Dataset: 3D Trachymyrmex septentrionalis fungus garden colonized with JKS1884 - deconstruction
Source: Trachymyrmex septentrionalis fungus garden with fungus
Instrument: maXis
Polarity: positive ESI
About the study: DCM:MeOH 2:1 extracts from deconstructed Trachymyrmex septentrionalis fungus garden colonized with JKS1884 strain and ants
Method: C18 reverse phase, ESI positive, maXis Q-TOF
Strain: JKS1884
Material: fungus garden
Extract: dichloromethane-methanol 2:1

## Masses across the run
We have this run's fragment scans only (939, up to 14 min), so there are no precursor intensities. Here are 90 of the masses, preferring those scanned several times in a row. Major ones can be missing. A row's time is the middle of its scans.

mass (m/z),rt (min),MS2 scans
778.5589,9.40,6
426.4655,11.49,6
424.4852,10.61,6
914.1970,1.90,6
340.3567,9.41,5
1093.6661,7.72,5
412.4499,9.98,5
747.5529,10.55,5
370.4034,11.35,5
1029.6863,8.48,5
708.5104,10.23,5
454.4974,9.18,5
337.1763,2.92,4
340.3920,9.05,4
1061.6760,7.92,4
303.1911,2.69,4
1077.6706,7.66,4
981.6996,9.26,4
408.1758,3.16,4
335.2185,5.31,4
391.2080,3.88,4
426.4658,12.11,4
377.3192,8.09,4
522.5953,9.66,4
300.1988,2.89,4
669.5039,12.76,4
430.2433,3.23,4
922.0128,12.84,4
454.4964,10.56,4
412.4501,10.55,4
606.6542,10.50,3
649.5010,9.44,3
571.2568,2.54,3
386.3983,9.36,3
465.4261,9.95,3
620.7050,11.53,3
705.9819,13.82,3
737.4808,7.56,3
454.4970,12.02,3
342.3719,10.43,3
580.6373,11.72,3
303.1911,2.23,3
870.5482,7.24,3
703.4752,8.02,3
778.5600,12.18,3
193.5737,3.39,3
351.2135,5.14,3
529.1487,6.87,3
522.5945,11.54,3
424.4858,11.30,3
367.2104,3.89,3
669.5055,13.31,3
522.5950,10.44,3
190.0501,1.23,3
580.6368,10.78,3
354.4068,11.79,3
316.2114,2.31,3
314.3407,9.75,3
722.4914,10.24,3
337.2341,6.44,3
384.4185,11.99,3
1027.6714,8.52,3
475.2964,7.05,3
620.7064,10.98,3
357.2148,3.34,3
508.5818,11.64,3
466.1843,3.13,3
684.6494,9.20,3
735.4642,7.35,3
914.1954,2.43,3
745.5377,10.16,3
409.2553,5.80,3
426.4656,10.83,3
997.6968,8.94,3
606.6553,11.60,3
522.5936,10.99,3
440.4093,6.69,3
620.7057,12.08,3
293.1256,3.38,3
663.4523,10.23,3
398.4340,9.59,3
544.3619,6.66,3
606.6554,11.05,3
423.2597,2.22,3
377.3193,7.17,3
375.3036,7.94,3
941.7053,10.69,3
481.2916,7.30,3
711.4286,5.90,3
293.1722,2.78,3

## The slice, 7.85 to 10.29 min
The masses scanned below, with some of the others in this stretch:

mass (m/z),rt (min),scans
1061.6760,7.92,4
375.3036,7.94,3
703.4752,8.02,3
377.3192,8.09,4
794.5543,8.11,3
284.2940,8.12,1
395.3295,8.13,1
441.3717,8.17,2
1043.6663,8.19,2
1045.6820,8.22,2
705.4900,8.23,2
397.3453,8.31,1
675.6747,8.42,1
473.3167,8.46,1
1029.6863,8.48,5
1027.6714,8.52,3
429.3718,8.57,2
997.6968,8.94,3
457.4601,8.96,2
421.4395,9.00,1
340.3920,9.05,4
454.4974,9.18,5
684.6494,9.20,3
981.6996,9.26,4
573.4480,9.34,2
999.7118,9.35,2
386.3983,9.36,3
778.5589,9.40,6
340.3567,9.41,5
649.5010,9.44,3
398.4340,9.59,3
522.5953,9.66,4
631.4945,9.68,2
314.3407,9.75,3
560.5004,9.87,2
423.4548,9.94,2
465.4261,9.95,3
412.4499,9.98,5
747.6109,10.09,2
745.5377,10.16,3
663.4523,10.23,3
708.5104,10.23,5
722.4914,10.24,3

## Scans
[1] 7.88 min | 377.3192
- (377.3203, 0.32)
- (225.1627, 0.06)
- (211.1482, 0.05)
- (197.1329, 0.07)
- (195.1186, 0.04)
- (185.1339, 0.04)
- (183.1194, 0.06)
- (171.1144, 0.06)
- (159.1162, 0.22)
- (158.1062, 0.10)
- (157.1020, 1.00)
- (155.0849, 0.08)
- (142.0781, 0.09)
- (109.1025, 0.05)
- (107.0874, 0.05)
Ion formula probably C28H41+. (p = 0.75).
Assigned peaks: 377.3203 C28H41+ precursor | 211.1482 C16H19+ loss of C12H22 | 197.1329 C15H17+ loss of C13H24 | 159.1162 C12H15+ | 157.1020 C12H13+ | 155.0849 C12H11+

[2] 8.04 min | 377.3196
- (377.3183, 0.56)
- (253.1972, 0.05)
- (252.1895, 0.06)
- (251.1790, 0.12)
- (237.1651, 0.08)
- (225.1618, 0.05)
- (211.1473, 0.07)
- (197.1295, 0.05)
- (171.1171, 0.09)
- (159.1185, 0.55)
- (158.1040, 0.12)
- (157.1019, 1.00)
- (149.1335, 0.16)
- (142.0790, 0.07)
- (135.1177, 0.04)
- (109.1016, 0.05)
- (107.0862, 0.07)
Small ions: 171.1171 C13H15+, 157.1019 C12H13+, 149.1335 C11H17+, 109.1016 C8H13+, 107.0862 C8H11+. Formula: undetermined. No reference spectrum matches.

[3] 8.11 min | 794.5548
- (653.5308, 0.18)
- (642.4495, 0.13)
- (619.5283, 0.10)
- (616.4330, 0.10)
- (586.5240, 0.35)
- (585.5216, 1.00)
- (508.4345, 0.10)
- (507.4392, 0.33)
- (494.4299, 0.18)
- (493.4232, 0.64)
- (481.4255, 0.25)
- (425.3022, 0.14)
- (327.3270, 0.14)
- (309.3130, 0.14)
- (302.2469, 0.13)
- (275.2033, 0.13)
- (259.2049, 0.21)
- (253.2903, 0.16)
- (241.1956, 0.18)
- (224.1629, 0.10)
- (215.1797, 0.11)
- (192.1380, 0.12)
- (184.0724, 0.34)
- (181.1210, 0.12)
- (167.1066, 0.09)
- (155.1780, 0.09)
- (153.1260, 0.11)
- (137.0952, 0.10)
Formula: undetermined. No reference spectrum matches.

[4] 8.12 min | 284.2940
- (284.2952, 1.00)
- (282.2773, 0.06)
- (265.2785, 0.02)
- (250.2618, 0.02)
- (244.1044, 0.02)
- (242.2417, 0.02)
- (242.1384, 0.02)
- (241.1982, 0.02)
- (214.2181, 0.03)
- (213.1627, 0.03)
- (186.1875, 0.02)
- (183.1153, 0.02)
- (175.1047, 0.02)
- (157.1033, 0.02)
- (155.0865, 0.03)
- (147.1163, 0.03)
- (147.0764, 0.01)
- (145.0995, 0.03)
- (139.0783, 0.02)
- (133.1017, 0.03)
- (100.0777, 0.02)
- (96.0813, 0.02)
Ion formula probably C18H38NO+.

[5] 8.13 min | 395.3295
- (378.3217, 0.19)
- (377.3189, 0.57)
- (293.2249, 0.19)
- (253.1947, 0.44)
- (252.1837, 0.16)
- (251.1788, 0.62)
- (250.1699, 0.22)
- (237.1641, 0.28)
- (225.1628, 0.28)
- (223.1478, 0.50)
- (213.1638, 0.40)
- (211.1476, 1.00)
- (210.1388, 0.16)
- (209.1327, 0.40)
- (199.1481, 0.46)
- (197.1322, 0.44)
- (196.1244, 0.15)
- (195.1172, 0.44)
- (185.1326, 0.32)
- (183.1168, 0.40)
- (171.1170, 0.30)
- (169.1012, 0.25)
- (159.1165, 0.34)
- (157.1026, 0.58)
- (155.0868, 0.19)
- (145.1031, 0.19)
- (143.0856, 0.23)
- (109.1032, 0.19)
The ion is C28H43O+. (p = 1.00). Likely class: Steroids and steroid derivatives.
Possible structures (probability): Cerevisterol, CC(C)C(C)C=CC(C)C1CCC2C3=CC(O)C4(O)CC(O)CCC4(C)C3CCC21C as [M+H-2H2O]+ (0.18) | ergosta-5,7,22,24(28)-tetraen-3beta-ol, C=C(C=CC(C)C1CCC2C3=CC=C4CC(O)CCC4(C)C3CCC21C)C(C)C as [M+H]+ (0.14) | 2beta,3beta,12alpha-trihydroxyergosta-7,22-diene, CC(C)C(C)C=CC(C)C1CCC2C3=CCC4CC(O)C(O)CC4(C)C3CC(O)C21C as [M+H-2H2O]+ (0.06) | other (0.62)
Assigned peaks: 377.3189 C28H41+ loss of H2O | 253.1947 C19H25+ loss of C9H18O | 251.1788 C19H23+ loss of C9H20O | 237.1641 C18H21+ loss of C10H22O | 223.1478 C17H19+ loss of C11H24O | 213.1638 C16H21+ loss of C12H22O | 211.1476 C16H19+ loss of C12H24O | 209.1327 C16H17+ loss of C12H26O | 199.1481 C15H19+ loss of C13H24O | 197.1322 C15H17+ loss of C13H26O | 196.1244 C15H16+• | 195.1172 C15H15+ | 185.1326 C14H17+ | 183.1168 C14H15+ | 171.1170 C13H15+ | 169.1012 C13H13+ | 159.1165 C12H15+ | 155.0868 C12H11+ | 143.0856 C11H11+

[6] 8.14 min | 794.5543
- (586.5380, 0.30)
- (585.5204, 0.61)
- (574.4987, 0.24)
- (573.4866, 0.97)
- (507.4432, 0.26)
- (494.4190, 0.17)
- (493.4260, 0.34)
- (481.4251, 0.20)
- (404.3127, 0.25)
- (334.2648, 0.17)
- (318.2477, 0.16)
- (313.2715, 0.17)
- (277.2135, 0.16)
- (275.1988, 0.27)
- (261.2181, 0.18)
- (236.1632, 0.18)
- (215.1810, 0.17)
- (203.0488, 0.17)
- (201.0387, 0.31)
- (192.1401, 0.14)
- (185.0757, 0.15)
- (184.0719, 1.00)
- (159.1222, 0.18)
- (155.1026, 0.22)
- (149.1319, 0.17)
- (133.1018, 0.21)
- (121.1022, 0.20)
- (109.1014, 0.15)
Small ions: 149.1319 C11H17+, 133.1018 C10H13+, 121.1022 C9H13+, 109.1014 C8H13+. Formula: undetermined. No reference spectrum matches.

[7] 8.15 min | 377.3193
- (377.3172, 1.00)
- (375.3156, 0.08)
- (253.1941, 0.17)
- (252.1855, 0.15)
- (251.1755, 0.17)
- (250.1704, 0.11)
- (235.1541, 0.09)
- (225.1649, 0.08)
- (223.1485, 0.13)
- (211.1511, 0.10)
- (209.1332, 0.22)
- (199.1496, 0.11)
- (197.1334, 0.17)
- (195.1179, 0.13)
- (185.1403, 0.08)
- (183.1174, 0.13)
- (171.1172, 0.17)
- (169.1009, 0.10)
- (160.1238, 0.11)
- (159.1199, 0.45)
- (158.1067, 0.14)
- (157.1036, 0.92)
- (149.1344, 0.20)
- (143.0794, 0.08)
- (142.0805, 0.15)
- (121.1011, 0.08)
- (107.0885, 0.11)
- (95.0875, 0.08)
Small ions: 171.1172 C13H15+, 169.1009 C13H13+, 121.1011 C9H13+. Formula: undetermined. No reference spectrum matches.

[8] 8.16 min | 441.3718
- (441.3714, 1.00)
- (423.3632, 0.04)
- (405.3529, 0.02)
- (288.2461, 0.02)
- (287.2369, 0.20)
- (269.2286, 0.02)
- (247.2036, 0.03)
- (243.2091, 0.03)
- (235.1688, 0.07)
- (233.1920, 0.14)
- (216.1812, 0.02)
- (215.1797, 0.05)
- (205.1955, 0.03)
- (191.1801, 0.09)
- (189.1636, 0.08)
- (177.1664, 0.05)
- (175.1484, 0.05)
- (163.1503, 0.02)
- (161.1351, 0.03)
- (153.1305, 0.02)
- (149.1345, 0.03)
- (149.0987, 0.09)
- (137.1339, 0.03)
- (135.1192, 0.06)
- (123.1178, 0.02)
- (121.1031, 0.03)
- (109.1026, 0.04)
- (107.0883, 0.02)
Likely formula C30H48O2 ([M+H]+, ion C30H49O2+). This scan alone may not settle the call. (p = 0.77).
Possible structures for C30H48O2 [M+H]+ (probability): 11-oxo-alpha-amyrin, CC1CCC2(C)CCC3(C)C(=CC(=O)C4C5(C)CCC(O)C(C)(C)C5CCC43C)C2C1C (0.29) | Betulinaldehyde, C=C(C)C1CCC2(C=O)CCC3(C)C(CCC4C5(C)CCC(O)C(C)(C)C5CCC43C)C12 (0.04) | CC1(C=O)CCC2(C)CCC3(C)C(=CCC4C5(C)CCC(O)C(C)(C)C5CCC43C)C2C1 (0.03) | other (0.64)
Assigned peaks: 441.3714 C30H49O2+ precursor | 423.3632 C30H47O+ loss of H2O | 405.3529 C30H45+ loss of 2 H2O | 288.2461 C20H32O+• | 287.2369 C20H31O+ loss of C10H18O | 235.1688 C15H23O2+ | 215.1797 C16H23+ | 205.1955 C15H25+ | 191.1801 C14H23+ | 189.1636 C14H21+ | 175.1484 C13H19+ | 123.1178 C9H15+

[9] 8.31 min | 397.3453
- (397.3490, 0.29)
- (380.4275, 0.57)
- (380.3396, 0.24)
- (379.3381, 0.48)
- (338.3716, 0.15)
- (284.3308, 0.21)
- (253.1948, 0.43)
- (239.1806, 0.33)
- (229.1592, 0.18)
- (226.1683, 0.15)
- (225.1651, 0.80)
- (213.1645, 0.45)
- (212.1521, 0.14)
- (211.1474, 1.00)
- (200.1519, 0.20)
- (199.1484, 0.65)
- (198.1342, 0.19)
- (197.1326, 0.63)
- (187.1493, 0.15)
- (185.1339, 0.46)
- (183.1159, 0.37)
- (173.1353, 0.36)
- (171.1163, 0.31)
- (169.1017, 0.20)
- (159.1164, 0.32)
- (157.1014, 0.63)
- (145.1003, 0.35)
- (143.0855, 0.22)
The ion is C28H45O+. (p = 1.00). Likely class: Steroids and steroid derivatives.
Assigned peaks: 397.3490 C28H45O+ precursor | 379.3381 C28H43+ loss of H2O | 253.1948 C19H25+ loss of C9H20O | 239.1806 C18H23+ loss of C10H22O | 229.1592 C16H21O+ loss of C12H24 | 225.1651 C17H21+ loss of C11H24O | 213.1645 C16H21+ loss of C12H24O | 211.1474 C16H19+ loss of C12H26O | 199.1484 C15H19+ loss of C13H26O | 197.1326 C15H17+ | 187.1493 C14H19+ | 171.1163 C13H15+ | 169.1017 C13H13+ | 159.1164 C12H15+ | 157.1014 C12H13+ | 143.0855 C11H11+

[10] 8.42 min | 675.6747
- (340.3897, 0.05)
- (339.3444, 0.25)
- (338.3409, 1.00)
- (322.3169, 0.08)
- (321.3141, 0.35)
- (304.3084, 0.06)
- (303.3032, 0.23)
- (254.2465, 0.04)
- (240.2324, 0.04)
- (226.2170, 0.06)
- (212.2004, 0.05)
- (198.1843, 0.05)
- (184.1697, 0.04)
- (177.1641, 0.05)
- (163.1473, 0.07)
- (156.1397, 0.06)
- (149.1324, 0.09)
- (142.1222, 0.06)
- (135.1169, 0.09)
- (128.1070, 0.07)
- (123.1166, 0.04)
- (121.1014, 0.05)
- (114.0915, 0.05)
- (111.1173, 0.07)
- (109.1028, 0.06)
The ion is C44H87N2O2+. (p = 0.99). Likely class: Fatty Acyls.
Assigned peaks: 338.3409 C22H44NO+ | 321.3141 C22H41O+ | 240.2324 C15H30NO+ | 226.2170 C14H28NO+ | 212.2004 C13H26NO+ | 184.1697 C11H22NO+ | 177.1641 C13H21+ | 149.1324 C11H17+ | 142.1222 C8H16NO+ | 135.1169 C10H15+ | 128.1070 C7H14NO+ | 123.1166 C9H15+ | 121.1014 C9H13+ | 114.0915 C6H12NO+ | 111.1173 C8H15+

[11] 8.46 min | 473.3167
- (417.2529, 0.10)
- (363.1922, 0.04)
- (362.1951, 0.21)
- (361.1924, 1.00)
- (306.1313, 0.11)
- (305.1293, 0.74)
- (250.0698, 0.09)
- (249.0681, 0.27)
Likely formula C29H45O3P ([M+H]+, ion C29H46O3P+). (p = 0.94). Likely class: Benzene and substituted derivatives.
Possible structures for C29H45O3P [M+H]+ (probability): CC(C)(C)c1ccc(OP(C)(=O)Oc2ccc(C(C)(C)C)cc2C(C)(C)C)c(C(C)(C)C)c1 (0.25) | bis(2,4-ditert-butylphenyl) methyl phosphite, COP(Oc1ccc(C(C)(C)C)cc1C(C)(C)C)Oc1ccc(C(C)(C)C)cc1C(C)(C)C (0.14) | Cc1cc(C(C)(C)C)c(OP(O)Oc2ccc(C(C)(C)C)cc2C(C)(C)C)c(C(C)(C)C)c1 (0.11) | other (0.50)
Assigned peaks: 361.1924 C21H30O3P+ loss of C8H16 | 305.1293 C17H22O3P+ loss of C12H24 | 249.0681 C13H14O3P+

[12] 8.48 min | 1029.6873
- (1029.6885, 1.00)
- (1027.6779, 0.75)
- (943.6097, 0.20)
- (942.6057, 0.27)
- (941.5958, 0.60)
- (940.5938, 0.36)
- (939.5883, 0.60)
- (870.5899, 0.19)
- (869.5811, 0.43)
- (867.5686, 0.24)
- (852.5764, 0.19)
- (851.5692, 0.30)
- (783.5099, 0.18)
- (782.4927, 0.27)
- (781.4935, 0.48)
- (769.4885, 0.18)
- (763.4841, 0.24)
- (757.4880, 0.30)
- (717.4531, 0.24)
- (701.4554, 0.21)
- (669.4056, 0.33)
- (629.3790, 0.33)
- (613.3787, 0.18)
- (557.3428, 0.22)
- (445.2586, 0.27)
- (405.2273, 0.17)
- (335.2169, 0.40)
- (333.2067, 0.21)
Formula: undetermined. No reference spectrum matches.

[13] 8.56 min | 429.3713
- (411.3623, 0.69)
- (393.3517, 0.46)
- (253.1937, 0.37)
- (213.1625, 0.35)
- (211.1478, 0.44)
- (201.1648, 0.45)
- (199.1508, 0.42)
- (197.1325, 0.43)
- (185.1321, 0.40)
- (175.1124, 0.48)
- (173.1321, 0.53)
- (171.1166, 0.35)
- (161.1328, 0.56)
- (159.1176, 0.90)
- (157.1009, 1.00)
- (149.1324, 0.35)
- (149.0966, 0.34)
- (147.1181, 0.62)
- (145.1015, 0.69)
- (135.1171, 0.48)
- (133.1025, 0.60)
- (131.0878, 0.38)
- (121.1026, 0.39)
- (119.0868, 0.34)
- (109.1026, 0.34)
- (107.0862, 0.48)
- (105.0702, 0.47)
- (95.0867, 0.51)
The ion is C29H49O2+. (p = 0.99). Likely class: Steroids and steroid derivatives.
Assigned peaks: 411.3623 C29H47O+ loss of H2O | 393.3517 C29H45+ loss of 2 H2O | 211.1478 C16H19+ | 201.1648 C15H21+ | 197.1325 C15H17+ | 185.1321 C14H17+ | 175.1124 C12H15O+ | 173.1321 C13H17+ | 171.1166 C13H15+ | 161.1328 C12H17+ | 159.1176 C12H15+ | 157.1009 C12H13+ | 149.1324 C11H17+ | 149.0966 C10H13O+ | 147.1181 C11H15+ | 145.1015 C11H13+ | 135.1171 C10H15+ | 107.0862 C8H11+ | 105.0702 C8H9+

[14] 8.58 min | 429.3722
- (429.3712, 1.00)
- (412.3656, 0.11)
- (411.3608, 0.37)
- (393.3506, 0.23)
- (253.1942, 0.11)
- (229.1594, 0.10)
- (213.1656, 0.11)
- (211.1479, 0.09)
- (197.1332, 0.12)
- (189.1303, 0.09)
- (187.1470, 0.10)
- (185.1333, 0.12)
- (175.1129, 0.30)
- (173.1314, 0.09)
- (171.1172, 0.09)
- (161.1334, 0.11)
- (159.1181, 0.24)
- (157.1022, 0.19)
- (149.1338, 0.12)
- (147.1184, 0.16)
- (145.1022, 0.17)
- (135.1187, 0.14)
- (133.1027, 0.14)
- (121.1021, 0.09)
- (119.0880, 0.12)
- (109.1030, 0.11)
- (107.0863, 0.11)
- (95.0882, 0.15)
The ion is C29H49O2+. This scan alone may not settle the call. (p = 0.97).
Assigned peaks: 429.3712 C29H49O2+ precursor | 411.3608 C29H47O+ loss of H2O | 393.3506 C29H45+ loss of 2 H2O | 229.1594 C16H21O+ | 211.1479 C16H19+ | 197.1332 C15H17+ | 185.1333 C14H17+ | 175.1129 C12H15O+ | 171.1172 C13H15+ | 161.1334 C12H17+ | 159.1181 C12H15+ | 157.1022 C12H13+ | 145.1022 C11H13+ | 121.1021 C9H13+ | 107.0863 C8H11+

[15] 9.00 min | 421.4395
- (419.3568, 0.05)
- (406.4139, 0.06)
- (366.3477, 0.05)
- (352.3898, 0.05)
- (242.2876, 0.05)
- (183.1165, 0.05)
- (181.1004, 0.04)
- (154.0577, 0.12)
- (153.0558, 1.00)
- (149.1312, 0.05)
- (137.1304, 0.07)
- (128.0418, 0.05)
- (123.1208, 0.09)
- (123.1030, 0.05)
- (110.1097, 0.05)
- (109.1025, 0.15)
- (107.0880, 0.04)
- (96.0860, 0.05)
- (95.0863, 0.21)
Small ions: 153.0558 C8H9O3+, 95.0863 C7H11+. Formula: undetermined. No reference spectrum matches.

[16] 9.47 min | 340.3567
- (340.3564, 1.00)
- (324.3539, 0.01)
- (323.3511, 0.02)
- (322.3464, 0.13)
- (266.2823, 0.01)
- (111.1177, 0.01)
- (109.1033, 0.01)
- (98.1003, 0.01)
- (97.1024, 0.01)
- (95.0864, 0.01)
Likely formula C22H45NO ([M+H]+, ion C22H46NO+). (p = 0.91).
Possible structures for C22H45NO [M+H]+ (probability): 2-[[(Z)-icos-11-enyl]amino]ethanol, CCCCCCCCC=CCCCCCCCCCCNCCO (0.28) | 3-(nonadec-1-enylamino)propan-1-ol, CCCCCCCCCCCCCCCCCC=CNCCCO (0.06) | CCCCCCCCCCCCCCCCC1CCC(O)C(C)N1 (in silico) (0.03) | other (0.63)
Assigned peaks: 340.3564 C22H46NO+ precursor | 322.3464 C22H44N+ loss of H2O | 111.1177 C8H15+ | 95.0864 C7H11+

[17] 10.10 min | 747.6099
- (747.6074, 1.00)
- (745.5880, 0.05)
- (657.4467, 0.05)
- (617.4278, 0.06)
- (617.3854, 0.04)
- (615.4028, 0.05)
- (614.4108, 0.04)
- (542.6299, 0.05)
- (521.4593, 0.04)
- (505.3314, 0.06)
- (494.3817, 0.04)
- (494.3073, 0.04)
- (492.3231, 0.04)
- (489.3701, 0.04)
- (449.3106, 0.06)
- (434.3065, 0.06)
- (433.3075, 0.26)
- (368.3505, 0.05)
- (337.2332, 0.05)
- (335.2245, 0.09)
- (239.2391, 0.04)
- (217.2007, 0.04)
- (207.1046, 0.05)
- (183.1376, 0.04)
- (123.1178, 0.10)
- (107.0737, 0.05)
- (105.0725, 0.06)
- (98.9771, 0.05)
Small ions: 123.1178 C9H15+. Formula: undetermined. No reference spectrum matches.

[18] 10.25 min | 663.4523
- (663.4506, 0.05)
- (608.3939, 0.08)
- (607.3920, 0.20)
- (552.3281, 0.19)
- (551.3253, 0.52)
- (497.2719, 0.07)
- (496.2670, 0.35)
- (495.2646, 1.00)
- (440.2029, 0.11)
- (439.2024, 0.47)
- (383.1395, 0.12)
Level 2: Tris(2,4-di-tert-butylphenyl)phosphate | C42H63O4P | [M+H]+ | c1cc(OP(=O)(Oc2ccc(C(C)(C)C)cc2C(C)(C)C)Oc2ccc(C(C)(C)C)cc2C(C)(C)C)c(C(C)(C)C)cc1C(C)(C)C.
Assigned peaks: 663.4506 C42H64O4P+ precursor | 607.3920 C38H56O4P+ loss of C4H8 | 495.2646 C30H40O4P+ loss of C12H24 | 439.2024 C26H32O4P+ | 383.1395 C22H24O4P+

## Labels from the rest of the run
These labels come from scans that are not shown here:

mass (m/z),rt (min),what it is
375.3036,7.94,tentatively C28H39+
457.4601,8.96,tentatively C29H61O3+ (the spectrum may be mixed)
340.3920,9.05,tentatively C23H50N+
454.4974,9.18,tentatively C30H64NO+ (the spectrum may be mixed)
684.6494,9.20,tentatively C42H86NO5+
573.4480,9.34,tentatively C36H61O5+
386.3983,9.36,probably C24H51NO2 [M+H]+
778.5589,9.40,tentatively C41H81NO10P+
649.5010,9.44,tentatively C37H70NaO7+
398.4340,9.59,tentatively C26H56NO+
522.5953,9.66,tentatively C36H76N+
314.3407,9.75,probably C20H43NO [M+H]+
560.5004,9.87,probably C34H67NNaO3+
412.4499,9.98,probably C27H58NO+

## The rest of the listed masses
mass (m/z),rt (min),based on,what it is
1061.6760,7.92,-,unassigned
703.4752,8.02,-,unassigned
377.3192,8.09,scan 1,tentatively C28H41+
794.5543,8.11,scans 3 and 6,unassigned
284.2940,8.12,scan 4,tentatively C18H38NO+
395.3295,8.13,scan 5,C28H43O+
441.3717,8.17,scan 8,probably C30H48O2 [M+H]+
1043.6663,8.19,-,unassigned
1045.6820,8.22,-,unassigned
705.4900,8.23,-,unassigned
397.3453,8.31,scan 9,C28H45O+
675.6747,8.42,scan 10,C44H87N2O2+
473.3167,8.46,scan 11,probably C29H45O3P [M+H]+
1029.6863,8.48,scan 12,unassigned
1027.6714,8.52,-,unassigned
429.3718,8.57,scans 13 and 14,C29H49O2+
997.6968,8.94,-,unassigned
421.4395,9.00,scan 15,unassigned
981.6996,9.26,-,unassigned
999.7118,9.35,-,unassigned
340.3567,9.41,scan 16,probably C22H45NO [M+H]+
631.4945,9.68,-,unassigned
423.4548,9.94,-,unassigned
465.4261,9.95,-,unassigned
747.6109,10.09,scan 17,unassigned
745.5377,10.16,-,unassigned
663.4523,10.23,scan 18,"putatively Tris(2,4-di-tert-butylphenyl)phosphate, C42H63O4P [M+H]+, usually a lab contaminant"
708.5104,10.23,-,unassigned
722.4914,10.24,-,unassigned